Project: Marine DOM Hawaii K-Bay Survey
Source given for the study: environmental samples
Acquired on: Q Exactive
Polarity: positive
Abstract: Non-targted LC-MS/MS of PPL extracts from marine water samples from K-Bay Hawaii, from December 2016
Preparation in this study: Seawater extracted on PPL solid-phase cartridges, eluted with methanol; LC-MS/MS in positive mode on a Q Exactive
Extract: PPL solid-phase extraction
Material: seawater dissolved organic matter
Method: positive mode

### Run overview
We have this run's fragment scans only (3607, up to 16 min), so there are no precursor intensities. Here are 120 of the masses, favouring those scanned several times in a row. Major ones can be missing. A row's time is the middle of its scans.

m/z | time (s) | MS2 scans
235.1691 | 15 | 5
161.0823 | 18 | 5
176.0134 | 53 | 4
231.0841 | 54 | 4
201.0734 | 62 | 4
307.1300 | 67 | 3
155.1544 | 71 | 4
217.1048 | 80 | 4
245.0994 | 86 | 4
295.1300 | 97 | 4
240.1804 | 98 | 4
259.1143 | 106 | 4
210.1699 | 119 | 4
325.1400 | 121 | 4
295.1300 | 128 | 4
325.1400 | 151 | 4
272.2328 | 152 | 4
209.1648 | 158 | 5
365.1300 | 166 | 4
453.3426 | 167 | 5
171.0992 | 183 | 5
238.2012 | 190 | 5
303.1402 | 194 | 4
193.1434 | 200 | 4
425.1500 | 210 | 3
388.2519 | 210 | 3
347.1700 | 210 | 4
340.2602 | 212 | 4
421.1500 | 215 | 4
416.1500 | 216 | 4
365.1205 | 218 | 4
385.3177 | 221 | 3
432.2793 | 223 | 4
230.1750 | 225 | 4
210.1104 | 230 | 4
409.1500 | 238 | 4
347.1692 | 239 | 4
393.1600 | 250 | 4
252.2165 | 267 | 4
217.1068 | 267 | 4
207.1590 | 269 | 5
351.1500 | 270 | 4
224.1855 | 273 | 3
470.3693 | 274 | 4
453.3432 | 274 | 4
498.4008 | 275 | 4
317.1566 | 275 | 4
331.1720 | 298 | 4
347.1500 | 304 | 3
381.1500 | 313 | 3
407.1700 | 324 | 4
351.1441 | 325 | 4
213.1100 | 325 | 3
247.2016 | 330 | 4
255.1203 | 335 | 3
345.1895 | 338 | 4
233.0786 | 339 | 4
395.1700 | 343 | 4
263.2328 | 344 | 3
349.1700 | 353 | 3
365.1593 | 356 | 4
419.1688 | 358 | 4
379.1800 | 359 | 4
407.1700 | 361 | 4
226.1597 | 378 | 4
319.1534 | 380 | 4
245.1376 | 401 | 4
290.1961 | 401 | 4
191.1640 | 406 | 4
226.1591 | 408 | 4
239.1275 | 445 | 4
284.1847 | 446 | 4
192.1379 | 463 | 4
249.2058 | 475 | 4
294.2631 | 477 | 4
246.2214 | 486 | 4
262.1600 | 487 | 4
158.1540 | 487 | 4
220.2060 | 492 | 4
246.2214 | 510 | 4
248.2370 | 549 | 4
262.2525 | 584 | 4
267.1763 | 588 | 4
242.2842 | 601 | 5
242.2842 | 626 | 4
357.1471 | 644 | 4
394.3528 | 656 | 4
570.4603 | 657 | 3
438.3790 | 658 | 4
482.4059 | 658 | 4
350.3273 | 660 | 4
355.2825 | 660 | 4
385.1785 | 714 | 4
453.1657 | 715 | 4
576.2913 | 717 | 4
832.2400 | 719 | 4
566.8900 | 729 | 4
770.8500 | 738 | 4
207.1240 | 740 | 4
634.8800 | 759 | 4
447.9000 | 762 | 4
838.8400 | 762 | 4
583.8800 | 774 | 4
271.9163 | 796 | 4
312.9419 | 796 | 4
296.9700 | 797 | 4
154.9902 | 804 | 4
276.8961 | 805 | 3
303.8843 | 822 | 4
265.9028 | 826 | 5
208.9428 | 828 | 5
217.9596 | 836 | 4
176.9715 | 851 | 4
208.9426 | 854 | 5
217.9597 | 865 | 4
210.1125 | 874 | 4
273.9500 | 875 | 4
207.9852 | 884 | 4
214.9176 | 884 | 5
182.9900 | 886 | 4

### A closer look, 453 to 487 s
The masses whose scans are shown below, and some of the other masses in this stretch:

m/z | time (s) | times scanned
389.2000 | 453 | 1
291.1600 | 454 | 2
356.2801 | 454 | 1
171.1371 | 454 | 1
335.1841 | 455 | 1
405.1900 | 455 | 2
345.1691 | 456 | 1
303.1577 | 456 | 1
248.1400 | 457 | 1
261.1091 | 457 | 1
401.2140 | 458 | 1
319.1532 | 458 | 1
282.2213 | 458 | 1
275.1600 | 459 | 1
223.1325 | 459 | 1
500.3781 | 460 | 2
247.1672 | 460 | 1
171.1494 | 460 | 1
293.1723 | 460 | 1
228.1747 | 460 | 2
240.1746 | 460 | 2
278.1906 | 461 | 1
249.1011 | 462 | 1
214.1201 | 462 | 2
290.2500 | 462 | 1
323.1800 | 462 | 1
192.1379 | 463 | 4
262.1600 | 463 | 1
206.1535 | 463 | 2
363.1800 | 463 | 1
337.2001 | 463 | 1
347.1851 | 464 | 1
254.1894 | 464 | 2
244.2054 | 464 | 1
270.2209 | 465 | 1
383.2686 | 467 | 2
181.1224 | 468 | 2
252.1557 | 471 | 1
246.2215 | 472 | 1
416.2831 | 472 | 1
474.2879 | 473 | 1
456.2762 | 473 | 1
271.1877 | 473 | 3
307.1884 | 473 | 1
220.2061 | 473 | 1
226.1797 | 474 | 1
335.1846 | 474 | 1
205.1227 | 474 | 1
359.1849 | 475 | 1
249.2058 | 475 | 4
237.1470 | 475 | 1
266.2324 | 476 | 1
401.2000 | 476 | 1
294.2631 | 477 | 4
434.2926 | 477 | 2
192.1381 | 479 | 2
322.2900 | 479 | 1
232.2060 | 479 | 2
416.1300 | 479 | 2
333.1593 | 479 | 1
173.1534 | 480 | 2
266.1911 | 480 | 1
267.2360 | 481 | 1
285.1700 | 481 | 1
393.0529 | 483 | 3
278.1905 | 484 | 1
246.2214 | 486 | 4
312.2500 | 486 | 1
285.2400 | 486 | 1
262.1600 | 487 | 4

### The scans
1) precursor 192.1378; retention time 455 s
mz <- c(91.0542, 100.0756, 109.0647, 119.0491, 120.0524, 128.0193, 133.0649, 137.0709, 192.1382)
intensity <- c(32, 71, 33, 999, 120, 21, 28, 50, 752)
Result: Ion formula C12H18NO+; adduct and structure open. Likely class: Benzene and substituted derivatives.
Assigned peaks:
192.1382 C12H18NO+ precursor
119.0491 C8H7O+ (loss of C4H11N)
100.0756 C5H10NO+ (loss of C7H8)

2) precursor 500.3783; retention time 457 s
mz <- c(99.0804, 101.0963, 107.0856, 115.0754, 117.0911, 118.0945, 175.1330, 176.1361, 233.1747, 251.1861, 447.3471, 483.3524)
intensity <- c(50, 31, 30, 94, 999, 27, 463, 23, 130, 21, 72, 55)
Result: Likely PPG (8), CC(O)COC(C)COC(C)COC(C)COC(C)COC(C)COC(C)COC(C)CO (C24H50O9, [M+NH4]+). Likely class: Organooxygen compounds.
Assigned peaks:
483.3524 C24H51O9+ (loss of NH3)
233.1747 C12H25O4+
175.1330 C9H19O3+
117.0911 C6H13O2+
115.0754 C6H11O2+
99.0804 C6H11O+
Structure candidates for C24H50O9 [M+NH4]+, most likely first:
PPG (8), CC(O)COC(C)COC(C)COC(C)COC(C)COC(C)COC(C)COC(C)CO 0.76
OCCCOCCCOCCCOCCCOCCCOCCCOCCCOCCCO 0.05
CC(O)COC(C)COC(C)COC(C)COCC(C)OCC(C)OCC(C)OCC(C)O 0.04
something else 0.15

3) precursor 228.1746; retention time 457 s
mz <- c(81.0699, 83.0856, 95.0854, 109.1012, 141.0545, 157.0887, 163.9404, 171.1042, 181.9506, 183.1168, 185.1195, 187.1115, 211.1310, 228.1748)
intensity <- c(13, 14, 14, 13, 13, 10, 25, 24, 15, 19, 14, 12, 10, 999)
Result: Ion formula probably C16H22N+.
Assigned peaks:
228.1748 C16H22N+ precursor
185.1195 C13H15N+•
183.1168 C14H15+ (loss of C2H7N)
171.1042 C12H13N+•
157.0887 C11H11N+•
109.1012 C8H13+
95.0854 C7H11+
83.0856 C6H11+
81.0699 C6H9+

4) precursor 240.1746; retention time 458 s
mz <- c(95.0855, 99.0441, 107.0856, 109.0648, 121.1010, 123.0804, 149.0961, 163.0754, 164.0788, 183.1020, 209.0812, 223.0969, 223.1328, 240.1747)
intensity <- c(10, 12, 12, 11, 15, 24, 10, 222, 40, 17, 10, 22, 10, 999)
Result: Small ions: 121.1010 C9H13+, 107.0856 C8H11+.

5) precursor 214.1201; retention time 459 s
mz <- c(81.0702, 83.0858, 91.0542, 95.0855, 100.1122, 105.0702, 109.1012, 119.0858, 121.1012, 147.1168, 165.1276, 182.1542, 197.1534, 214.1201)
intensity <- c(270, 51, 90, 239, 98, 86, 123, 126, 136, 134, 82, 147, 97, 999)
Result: Ion formula probably C12H17NNaO+.
Assigned peaks:
214.1201 C12H17NNaO+ precursor
165.1276 C11H17O+ (loss of CNNa)
147.1168 C11H15+ (loss of CH2NNaO)
121.1012 C9H13+ (loss of C3H4NNaO)
119.0858 C9H11+ (loss of C3H6NNaO)
109.1012 C8H13+
105.0702 C8H9+
100.1122 C6H14N+
95.0855 C7H11+
91.0542 C7H7+
83.0858 C6H11+
81.0702 C6H9+

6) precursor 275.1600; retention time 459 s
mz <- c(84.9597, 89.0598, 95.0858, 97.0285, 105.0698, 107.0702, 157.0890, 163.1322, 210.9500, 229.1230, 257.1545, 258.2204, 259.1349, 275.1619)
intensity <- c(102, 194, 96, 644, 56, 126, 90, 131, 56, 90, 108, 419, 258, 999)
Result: Small ions: 163.1322 C8H19O3+, 107.0702 C4H11O3+, 105.0698 C8H9+, 95.0858 C7H11+, 89.0598 C4H9O2+.

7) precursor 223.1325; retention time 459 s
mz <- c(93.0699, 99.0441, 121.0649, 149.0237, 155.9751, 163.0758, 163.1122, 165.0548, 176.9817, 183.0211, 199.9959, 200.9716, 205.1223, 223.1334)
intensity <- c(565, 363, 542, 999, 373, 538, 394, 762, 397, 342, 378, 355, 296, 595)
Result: Likely formula C13H18O3 ([M+H]+, ion C13H19O3+).
Assigned peaks:
223.1334 C13H19O3+ precursor
205.1223 C13H17O2+ (loss of H2O)
165.0548 C9H9O3+ (loss of C4H10)
163.1122 C11H15O+ (loss of C2H4O2)
163.0758 C10H11O2+ (loss of C3H8O)
121.0649 C8H9O+
99.0441 C5H7O2+
93.0699 C7H9+

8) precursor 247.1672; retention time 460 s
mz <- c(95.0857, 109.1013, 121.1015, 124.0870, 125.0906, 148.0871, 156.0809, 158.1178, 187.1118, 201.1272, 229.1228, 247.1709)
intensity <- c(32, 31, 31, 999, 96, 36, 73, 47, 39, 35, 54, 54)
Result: Ion formula probably C12H19N6+. This scan alone may not settle the call.
Assigned peaks:
124.0870 C6H10N3+

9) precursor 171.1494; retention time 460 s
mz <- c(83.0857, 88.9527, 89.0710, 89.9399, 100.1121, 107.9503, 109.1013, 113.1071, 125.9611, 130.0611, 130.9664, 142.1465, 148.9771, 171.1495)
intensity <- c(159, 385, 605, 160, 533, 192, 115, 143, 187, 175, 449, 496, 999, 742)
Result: Likely formula C9H18N2O ([M+H]+, ion C9H19N2O+).

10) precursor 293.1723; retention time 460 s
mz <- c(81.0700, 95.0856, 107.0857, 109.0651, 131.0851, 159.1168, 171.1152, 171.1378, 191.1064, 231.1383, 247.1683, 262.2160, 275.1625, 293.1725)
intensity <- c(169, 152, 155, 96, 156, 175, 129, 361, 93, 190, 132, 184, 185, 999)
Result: Ion formula probably C15H26NaO4+.
Assigned peaks:
293.1725 C15H26NaO4+ precursor
275.1625 C15H24NaO3+ (loss of H2O)
247.1683 C14H24NaO2+ (loss of CH2O2)
191.1064 C12H15O2+
171.1378 C10H19O2+
159.1168 C12H15+
131.0851 C10H11+
109.0651 C7H9O+
107.0857 C8H11+
95.0856 C7H11+
81.0700 C6H9+

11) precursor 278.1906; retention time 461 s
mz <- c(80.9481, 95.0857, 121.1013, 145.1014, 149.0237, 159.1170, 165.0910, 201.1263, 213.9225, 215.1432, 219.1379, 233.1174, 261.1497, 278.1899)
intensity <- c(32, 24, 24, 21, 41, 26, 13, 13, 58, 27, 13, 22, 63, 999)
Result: Ion formula probably C20H24N+.

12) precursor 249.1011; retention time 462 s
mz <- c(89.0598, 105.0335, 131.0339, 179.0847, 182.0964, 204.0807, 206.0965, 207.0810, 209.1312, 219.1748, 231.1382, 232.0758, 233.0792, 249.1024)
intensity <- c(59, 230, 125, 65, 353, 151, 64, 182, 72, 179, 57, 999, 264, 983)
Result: [M+H]+ of C16H12N2O; a weak lead is 2-cyano-3,3-diphenylprop-2-enamide, N#CC(C(N)=O)=C(c1ccccc1)c1ccccc1 or something close to it.
Assigned peaks:
249.1024 C16H13N2O+ precursor
232.0758 C16H10NO+ (loss of NH3)
207.0810 C15H11O+ (loss of CH2N2)
206.0965 C15H12N+ (loss of HNCO)
204.0807 C15H10N+ (loss of CH3NO)
182.0964 C13H12N+ (loss of C3HNO)
179.0847 C14H11+ (loss of C2H2N2O)
105.0335 C7H5O+
Structure candidates for C16H12N2O [M+H]+, most likely first:
2-cyano-3,3-diphenylprop-2-enamide, N#CC(C(N)=O)=C(c1ccccc1)c1ccccc1 0.35
something else 0.65

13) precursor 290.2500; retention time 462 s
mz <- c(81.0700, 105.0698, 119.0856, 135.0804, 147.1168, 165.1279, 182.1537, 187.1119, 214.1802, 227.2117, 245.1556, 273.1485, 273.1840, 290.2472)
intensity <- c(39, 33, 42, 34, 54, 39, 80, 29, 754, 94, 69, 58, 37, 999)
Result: Ion formula probably C19H32NO+.

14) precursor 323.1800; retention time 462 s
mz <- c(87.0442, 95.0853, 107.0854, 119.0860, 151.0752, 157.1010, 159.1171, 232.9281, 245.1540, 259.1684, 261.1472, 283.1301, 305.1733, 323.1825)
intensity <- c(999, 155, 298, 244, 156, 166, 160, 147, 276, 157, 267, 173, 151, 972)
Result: Ion formula probably C16H28NaO5+. This ion alone may not settle the call.
Assigned peaks:
323.1825 C16H28NaO5+ precursor
305.1733 C16H26NaO4+ (loss of H2O)
259.1684 C15H24NaO2+ (loss of CH2O2 + H2O)
245.1540 C16H21O2+
159.1171 C12H15+
157.1010 C12H13+
151.0752 C9H11O2+
119.0860 C9H11+
107.0854 C8H11+
95.0853 C7H11+
87.0442 C4H7O2+

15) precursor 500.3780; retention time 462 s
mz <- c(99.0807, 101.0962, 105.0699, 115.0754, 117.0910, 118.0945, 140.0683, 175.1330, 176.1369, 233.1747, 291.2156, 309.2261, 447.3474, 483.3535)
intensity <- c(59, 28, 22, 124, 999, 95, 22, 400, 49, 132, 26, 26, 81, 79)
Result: Likely PPG (8), CC(O)COC(C)COC(C)COC(C)COC(C)COC(C)COC(C)COC(C)CO (C24H50O9, [M+NH4]+). Likely class: Organooxygen compounds.
Assigned peaks:
483.3535 C24H51O9+ (loss of NH3)
233.1747 C12H25O4+
175.1330 C9H19O3+
117.0910 C6H13O2+
115.0754 C6H11O2+
99.0807 C6H11O+
Structure candidates for C24H50O9 [M+NH4]+, most likely first:
PPG (8), CC(O)COC(C)COC(C)COC(C)COC(C)COC(C)COC(C)COC(C)CO 0.76
OCCCOCCCOCCCOCCCOCCCOCCCOCCCOCCCO 0.05
CC(O)COC(C)COC(C)COC(C)COCC(C)OCC(C)OCC(C)OCC(C)O 0.04
something else 0.15

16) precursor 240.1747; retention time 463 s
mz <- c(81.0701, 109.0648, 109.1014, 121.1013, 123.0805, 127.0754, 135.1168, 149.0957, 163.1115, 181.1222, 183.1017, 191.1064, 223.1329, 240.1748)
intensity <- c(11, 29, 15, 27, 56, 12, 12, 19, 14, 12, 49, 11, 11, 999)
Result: Small ions: 135.1168 C10H15+, 121.1013 C9H13+, 109.1014 C8H13+, 81.0701 C6H9+.

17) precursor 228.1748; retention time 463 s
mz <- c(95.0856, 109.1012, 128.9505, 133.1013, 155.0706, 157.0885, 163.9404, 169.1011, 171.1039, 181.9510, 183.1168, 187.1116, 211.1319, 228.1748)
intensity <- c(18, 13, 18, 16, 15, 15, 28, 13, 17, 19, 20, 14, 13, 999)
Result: Ion formula probably C16H22N+.
Assigned peaks:
228.1748 C16H22N+ precursor
183.1168 C14H15+ (loss of C2H7N)
171.1039 C12H13N+•
169.1011 C13H13+ (loss of C3H9N)
157.0885 C11H11N+•
133.1013 C10H13+ (loss of C6H9N)
109.1012 C8H13+
95.0856 C7H11+

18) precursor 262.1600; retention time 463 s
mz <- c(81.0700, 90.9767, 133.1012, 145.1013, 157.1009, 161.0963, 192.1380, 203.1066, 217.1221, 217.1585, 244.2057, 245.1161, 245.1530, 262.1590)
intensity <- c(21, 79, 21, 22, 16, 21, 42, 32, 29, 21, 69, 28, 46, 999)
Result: Small ions: 157.1009 C12H13+, 81.0700 C6H9+.

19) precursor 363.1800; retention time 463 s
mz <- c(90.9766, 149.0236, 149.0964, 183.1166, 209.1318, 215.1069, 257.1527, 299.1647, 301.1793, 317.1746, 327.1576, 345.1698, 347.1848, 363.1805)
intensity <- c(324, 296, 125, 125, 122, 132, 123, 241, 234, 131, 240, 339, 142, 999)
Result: Likely formula C20H26O6 ([M+H]+, ion C20H27O6+).
Assigned peaks:
363.1805 C20H27O6+ precursor
345.1698 C20H25O5+ (loss of H2O)
327.1576 C20H23O4+ (loss of 2 H2O)
317.1746 C19H25O4+ (loss of CH2O2)
301.1793 C19H25O3+ (loss of CH2O3)
299.1647 C19H23O3+ (loss of CH2O2 + H2O)
257.1527 C17H21O2+
215.1069 C14H15O2+
209.1318 C16H17+
183.1166 C14H15+
149.0964 C10H13O+
149.0236 C8H5O3+

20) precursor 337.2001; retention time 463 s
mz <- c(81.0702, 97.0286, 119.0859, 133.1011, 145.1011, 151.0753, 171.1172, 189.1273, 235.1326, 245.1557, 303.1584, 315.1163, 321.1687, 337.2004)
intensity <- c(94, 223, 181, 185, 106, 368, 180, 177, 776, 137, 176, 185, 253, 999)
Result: Likely formula C19H28O5 ([M+H]+, ion C19H29O5+).
Assigned peaks:
337.2004 C19H29O5+ precursor
321.1687 C18H25O5+ (loss of CH4)
303.1584 C18H23O4+
235.1326 C14H19O3+
189.1273 C13H17O+
171.1172 C13H15+
151.0753 C9H11O2+
145.1011 C11H13+
133.1011 C10H13+
119.0859 C9H11+
97.0286 C5H5O2+
81.0702 C6H9+

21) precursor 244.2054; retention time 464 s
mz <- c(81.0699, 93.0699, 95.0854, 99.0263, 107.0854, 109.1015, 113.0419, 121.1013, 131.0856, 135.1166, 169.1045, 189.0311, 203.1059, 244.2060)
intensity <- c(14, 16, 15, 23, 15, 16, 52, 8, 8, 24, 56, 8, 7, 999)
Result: Ion formula probably C17H26N+.

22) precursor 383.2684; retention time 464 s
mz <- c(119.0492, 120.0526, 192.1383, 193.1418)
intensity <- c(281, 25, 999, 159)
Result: Ion formula C24H35N2O2+; adduct and structure open. Likely class: Benzene and substituted derivatives.
Assigned peaks:
192.1383 C12H18NO+
119.0492 C8H7O+

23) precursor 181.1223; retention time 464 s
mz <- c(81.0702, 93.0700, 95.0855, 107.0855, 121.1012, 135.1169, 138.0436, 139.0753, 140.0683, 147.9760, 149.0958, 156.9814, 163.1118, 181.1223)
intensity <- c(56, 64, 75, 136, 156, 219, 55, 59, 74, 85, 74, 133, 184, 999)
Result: Ion formula C11H17O2+; adduct and structure open.
Assigned peaks:
181.1223 C11H17O2+ precursor
163.1118 C11H15O+ (loss of H2O)
149.0958 C10H13O+ (loss of CH4O)
139.0753 C8H11O2+ (loss of C3H6)
135.1169 C10H15+ (loss of CH2O2)
121.1012 C9H13+ (loss of C2H4O2)
107.0855 C8H11+ (loss of C3H6O2)
95.0855 C7H11+ (loss of C4H6O2)
93.0700 C7H9+ (loss of C4H8O2)
81.0702 C6H9+

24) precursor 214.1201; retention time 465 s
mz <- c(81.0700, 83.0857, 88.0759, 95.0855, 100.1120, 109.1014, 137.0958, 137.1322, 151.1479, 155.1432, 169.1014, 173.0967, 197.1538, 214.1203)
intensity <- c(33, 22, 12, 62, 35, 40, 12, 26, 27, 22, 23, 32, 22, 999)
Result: Small ions: 137.1322 C10H17+, 109.1014 C8H13+, 100.1120 C6H14N+, 95.0855 C7H11+, 88.0759 C4H10NO+, 83.0857 C6H11+, 81.0700 C6H9+.

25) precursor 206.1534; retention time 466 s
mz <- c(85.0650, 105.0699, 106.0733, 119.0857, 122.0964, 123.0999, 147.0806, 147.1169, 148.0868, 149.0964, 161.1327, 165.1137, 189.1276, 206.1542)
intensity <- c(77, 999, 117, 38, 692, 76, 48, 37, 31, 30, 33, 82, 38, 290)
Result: Likely formula C13H19NO ([M+H]+, ion C13H20NO+).
Assigned peaks:
206.1542 C13H20NO+ precursor
147.0806 C10H11O+ (loss of C3H9N)
122.0964 C8H12N+ (loss of C5H8O)
105.0699 C8H9+
85.0650 C5H9O+
Structure candidates for C13H19NO [M+H]+, most likely first:
N-(2-phenylethyl)pentanamide, CCCCC(=O)NCCc1ccccc1 0.19
3-methyl-n-(2-phenylethyl)butanamide, CC(C)CC(=O)NCCc1ccccc1 0.19
2-Methylbutyric acid 2-phenylethylamide, CCC(C)C(=O)NCCc1ccccc1 0.03
something else 0.59

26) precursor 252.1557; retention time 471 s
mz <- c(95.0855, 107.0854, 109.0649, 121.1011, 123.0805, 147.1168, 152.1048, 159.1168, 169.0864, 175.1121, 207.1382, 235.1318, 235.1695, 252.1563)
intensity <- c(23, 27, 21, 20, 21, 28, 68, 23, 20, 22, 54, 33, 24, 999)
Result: [M+Na]+ of C12H23NO3; best candidate, uncertain: Icaridin, CCC(C)OC(=O)N1CCCCC1CCO. This ion alone may not settle the call.
Assigned peaks:
252.1563 C12H23NNaO3+ precursor
235.1318 C12H20NaO3+ (loss of NH3)
175.1121 C12H15O+
169.0864 C9H13O3+
159.1168 C12H15+
152.1048 C7H15NNaO+
147.1168 C11H15+
123.0805 C8H11O+
121.1011 C9H13+
109.0649 C7H9O+
107.0854 C8H11+
95.0855 C7H11+

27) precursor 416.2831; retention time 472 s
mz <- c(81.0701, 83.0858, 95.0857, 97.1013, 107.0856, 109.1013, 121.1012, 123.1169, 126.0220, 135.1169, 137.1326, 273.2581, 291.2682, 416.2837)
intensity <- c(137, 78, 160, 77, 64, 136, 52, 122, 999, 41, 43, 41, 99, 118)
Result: Likely formula C22H41NO4S ([M+H]+, ion C22H42NO4S+). Likely class: Fatty Acyls.
Assigned peaks:
416.2837 C22H42NO4S+ precursor
291.2682 C20H35O+
273.2581 C20H33+
137.1326 C10H17+
135.1169 C10H15+
126.0220 C2H8NO3S+
123.1169 C9H15+
121.1012 C9H13+
109.1013 C8H13+
107.0856 C8H11+
97.1013 C7H13+
95.0857 C7H11+
83.0858 C6H11+
81.0701 C6H9+

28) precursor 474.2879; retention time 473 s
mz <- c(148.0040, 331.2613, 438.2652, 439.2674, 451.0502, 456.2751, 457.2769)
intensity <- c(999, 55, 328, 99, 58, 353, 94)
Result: Neutral losses: 2 H2O to 438.2652. Tentative formulas, best first: C24H44NO6S+ 0.60. If right, neutral C24H43NO6S, [M+H]+. Under C24H44NO6S+: assigned ions: 456.2751 C24H42NO5S+, 438.2652 C24H40NO4S+, 331.2613 C22H35O2+.

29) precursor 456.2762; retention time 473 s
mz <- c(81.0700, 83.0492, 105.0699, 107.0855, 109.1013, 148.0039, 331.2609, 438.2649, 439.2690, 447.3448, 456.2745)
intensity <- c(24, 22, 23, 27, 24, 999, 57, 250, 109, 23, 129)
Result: Tentatively the lipid FA 20:1;O amide of taurine (C22H43NO5S, [M+Na]+). This ion alone may not settle the call.
Assigned peaks:
456.2745 C22H43NNaO5S+ precursor
438.2649 C22H41NNaO4S+ (loss of H2O)
331.2609 C20H36NaO2+

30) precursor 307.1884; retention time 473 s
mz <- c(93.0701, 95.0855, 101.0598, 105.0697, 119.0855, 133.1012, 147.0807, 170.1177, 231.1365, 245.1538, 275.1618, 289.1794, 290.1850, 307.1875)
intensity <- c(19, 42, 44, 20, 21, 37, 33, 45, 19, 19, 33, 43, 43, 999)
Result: Likely formula C16H28O4 ([M+Na]+, ion C16H28NaO4+).
Assigned peaks:
307.1875 C16H28NaO4+ precursor
289.1794 C16H26NaO3+ (loss of H2O)
275.1618 C15H24NaO3+ (loss of CH4O)
147.0807 C10H11O+
133.1012 C10H13+
119.0855 C9H11+
105.0697 C8H9+
101.0598 C5H9O2+
95.0855 C7H11+
93.0701 C7H9+

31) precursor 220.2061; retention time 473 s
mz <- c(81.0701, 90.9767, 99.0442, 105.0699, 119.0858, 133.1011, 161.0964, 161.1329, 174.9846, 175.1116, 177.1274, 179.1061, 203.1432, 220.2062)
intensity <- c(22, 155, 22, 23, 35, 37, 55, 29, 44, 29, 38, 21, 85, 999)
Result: Ion formula probably C15H26N+.

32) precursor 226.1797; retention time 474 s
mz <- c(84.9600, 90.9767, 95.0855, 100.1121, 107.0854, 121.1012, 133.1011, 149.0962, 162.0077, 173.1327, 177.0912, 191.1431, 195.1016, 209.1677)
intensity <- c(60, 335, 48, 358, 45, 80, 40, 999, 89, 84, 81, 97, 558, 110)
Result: Ion formula C13H24NO2+; adduct and structure open.
Assigned peaks:
191.1431 C13H19O+ (loss of H2O + NH3)
173.1327 C13H17+ (loss of 2 H2O + NH3)
149.0962 C10H13O+
121.1012 C9H13+
107.0854 C8H11+
95.0855 C7H11+

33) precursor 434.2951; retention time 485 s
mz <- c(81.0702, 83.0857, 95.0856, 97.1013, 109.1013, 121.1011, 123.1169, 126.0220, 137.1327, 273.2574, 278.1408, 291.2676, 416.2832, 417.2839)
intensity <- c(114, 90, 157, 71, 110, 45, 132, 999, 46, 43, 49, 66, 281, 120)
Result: Appears at about the same time as scan 29, and together they fit one molecule, C22H43NO5S, as [M+Na]+ there and [M+H]+ here. Tentatively the lipid FA 20:1;O amide of taurine (C22H43NO5S, [M+H]+).
Assigned peaks:
416.2832 C22H42NO4S+ (loss of H2O)
291.2676 C20H35O+
278.1408 C12H24NO4S+
273.2574 C20H33+
137.1327 C10H17+
126.0220 C2H8NO3S+
123.1169 C9H15+
121.1011 C9H13+
109.1013 C8H13+
97.1013 C7H13+
95.0856 C7H11+
83.0857 C6H11+
81.0702 C6H9+

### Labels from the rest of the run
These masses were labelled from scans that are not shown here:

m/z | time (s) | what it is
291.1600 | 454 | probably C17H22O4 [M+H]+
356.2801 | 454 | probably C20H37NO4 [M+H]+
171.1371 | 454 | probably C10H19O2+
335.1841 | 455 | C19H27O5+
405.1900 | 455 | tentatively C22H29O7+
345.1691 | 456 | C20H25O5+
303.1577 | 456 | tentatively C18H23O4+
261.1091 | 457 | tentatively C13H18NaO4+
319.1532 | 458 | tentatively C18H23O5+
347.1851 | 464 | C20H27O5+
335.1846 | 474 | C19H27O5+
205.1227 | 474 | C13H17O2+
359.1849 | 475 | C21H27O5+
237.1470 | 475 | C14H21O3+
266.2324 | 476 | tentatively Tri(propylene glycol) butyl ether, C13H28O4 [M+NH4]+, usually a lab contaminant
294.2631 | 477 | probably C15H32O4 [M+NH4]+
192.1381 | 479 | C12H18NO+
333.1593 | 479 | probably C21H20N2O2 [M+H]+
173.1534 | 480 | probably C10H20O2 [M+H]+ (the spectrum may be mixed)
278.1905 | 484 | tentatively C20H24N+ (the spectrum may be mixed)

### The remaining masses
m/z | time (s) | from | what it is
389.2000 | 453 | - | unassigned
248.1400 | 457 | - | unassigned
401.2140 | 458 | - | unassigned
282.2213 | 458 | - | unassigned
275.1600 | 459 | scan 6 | unassigned
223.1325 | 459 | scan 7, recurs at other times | probably C13H18O3 [M+H]+ (perhaps background, or a peak's tail)
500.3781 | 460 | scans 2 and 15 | likely PPG (8), C24H50O9 [M+NH4]+, usually a lab contaminant
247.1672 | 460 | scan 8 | tentatively C12H19N6+
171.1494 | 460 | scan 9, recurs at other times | probably C9H18N2O [M+H]+ (perhaps background, or a peak's tail)
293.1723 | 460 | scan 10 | tentatively C15H26NaO4+
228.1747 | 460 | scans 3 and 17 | tentatively C16H22N+
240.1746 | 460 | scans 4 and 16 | unassigned
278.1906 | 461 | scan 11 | tentatively C20H24N+
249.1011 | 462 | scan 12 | tentatively 2-cyano-3,3-diphenylprop-2-enamide or an isomer, C16H12N2O [M+H]+
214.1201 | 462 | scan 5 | tentatively C12H17NNaO+
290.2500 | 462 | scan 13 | tentatively C19H32NO+
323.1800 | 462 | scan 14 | tentatively C16H28NaO5+
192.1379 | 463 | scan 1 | C12H18NO+
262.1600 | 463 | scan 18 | unassigned
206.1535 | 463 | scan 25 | probably C13H19NO [M+H]+
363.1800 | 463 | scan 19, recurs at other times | probably C20H26O6 [M+H]+ (perhaps background, or a peak's tail)
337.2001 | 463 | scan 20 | probably C19H28O5 [M+H]+
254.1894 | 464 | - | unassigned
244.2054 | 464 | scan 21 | tentatively C17H26N+
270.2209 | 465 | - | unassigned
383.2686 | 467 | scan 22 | C24H35N2O2+
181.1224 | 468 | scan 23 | C11H17O2+
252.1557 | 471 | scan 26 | tentatively Icaridin, C12H23NO3 [M+Na]+
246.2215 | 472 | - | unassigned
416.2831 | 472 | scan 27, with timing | probably [M+H-H2O]+ of the molecule that gives 434.2926 (tentatively FA 20:1;O amide of taurine)
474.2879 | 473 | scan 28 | unassigned
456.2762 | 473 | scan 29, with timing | probably [M+Na]+ of the molecule that gives 434.2926 (tentatively FA 20:1;O amide of taurine)
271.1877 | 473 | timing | probably [M+Na]+ of the molecule that gives 266.2324 (tentatively Tri(propylene glycol) butyl ether), usually a lab contaminant
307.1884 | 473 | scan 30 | probably C16H28O4 [M+Na]+
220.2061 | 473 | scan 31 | tentatively C15H26N+
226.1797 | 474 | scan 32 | C13H24NO2+
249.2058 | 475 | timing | probably [M+H]+ of the molecule that gives 266.2324 (tentatively Tri(propylene glycol) butyl ether), usually a lab contaminant
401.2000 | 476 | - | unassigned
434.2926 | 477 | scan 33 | tentatively FA 20:1;O amide of taurine, C22H43NO5S [M+H]+
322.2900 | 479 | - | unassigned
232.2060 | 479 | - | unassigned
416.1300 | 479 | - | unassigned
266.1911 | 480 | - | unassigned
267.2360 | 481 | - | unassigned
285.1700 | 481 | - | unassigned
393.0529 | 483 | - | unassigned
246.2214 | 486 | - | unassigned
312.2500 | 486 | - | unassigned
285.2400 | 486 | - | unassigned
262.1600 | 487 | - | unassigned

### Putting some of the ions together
- At 476 s, 3 masses probably come from one molecule, tentatively Tri(propylene glycol) butyl ether (C13H28O4), usually a lab contaminant: 266.2324 [M+NH4]+, 249.2058 [M+H]+ and 271.1877 [M+Na]+.
- At 477 s, 3 masses probably come from one molecule, tentatively FA 20:1;O amide of taurine (C22H43NO5S): 434.2926 [M+H]+, 456.2762 [M+Na]+ and 416.2831 [M+H-H2O]+.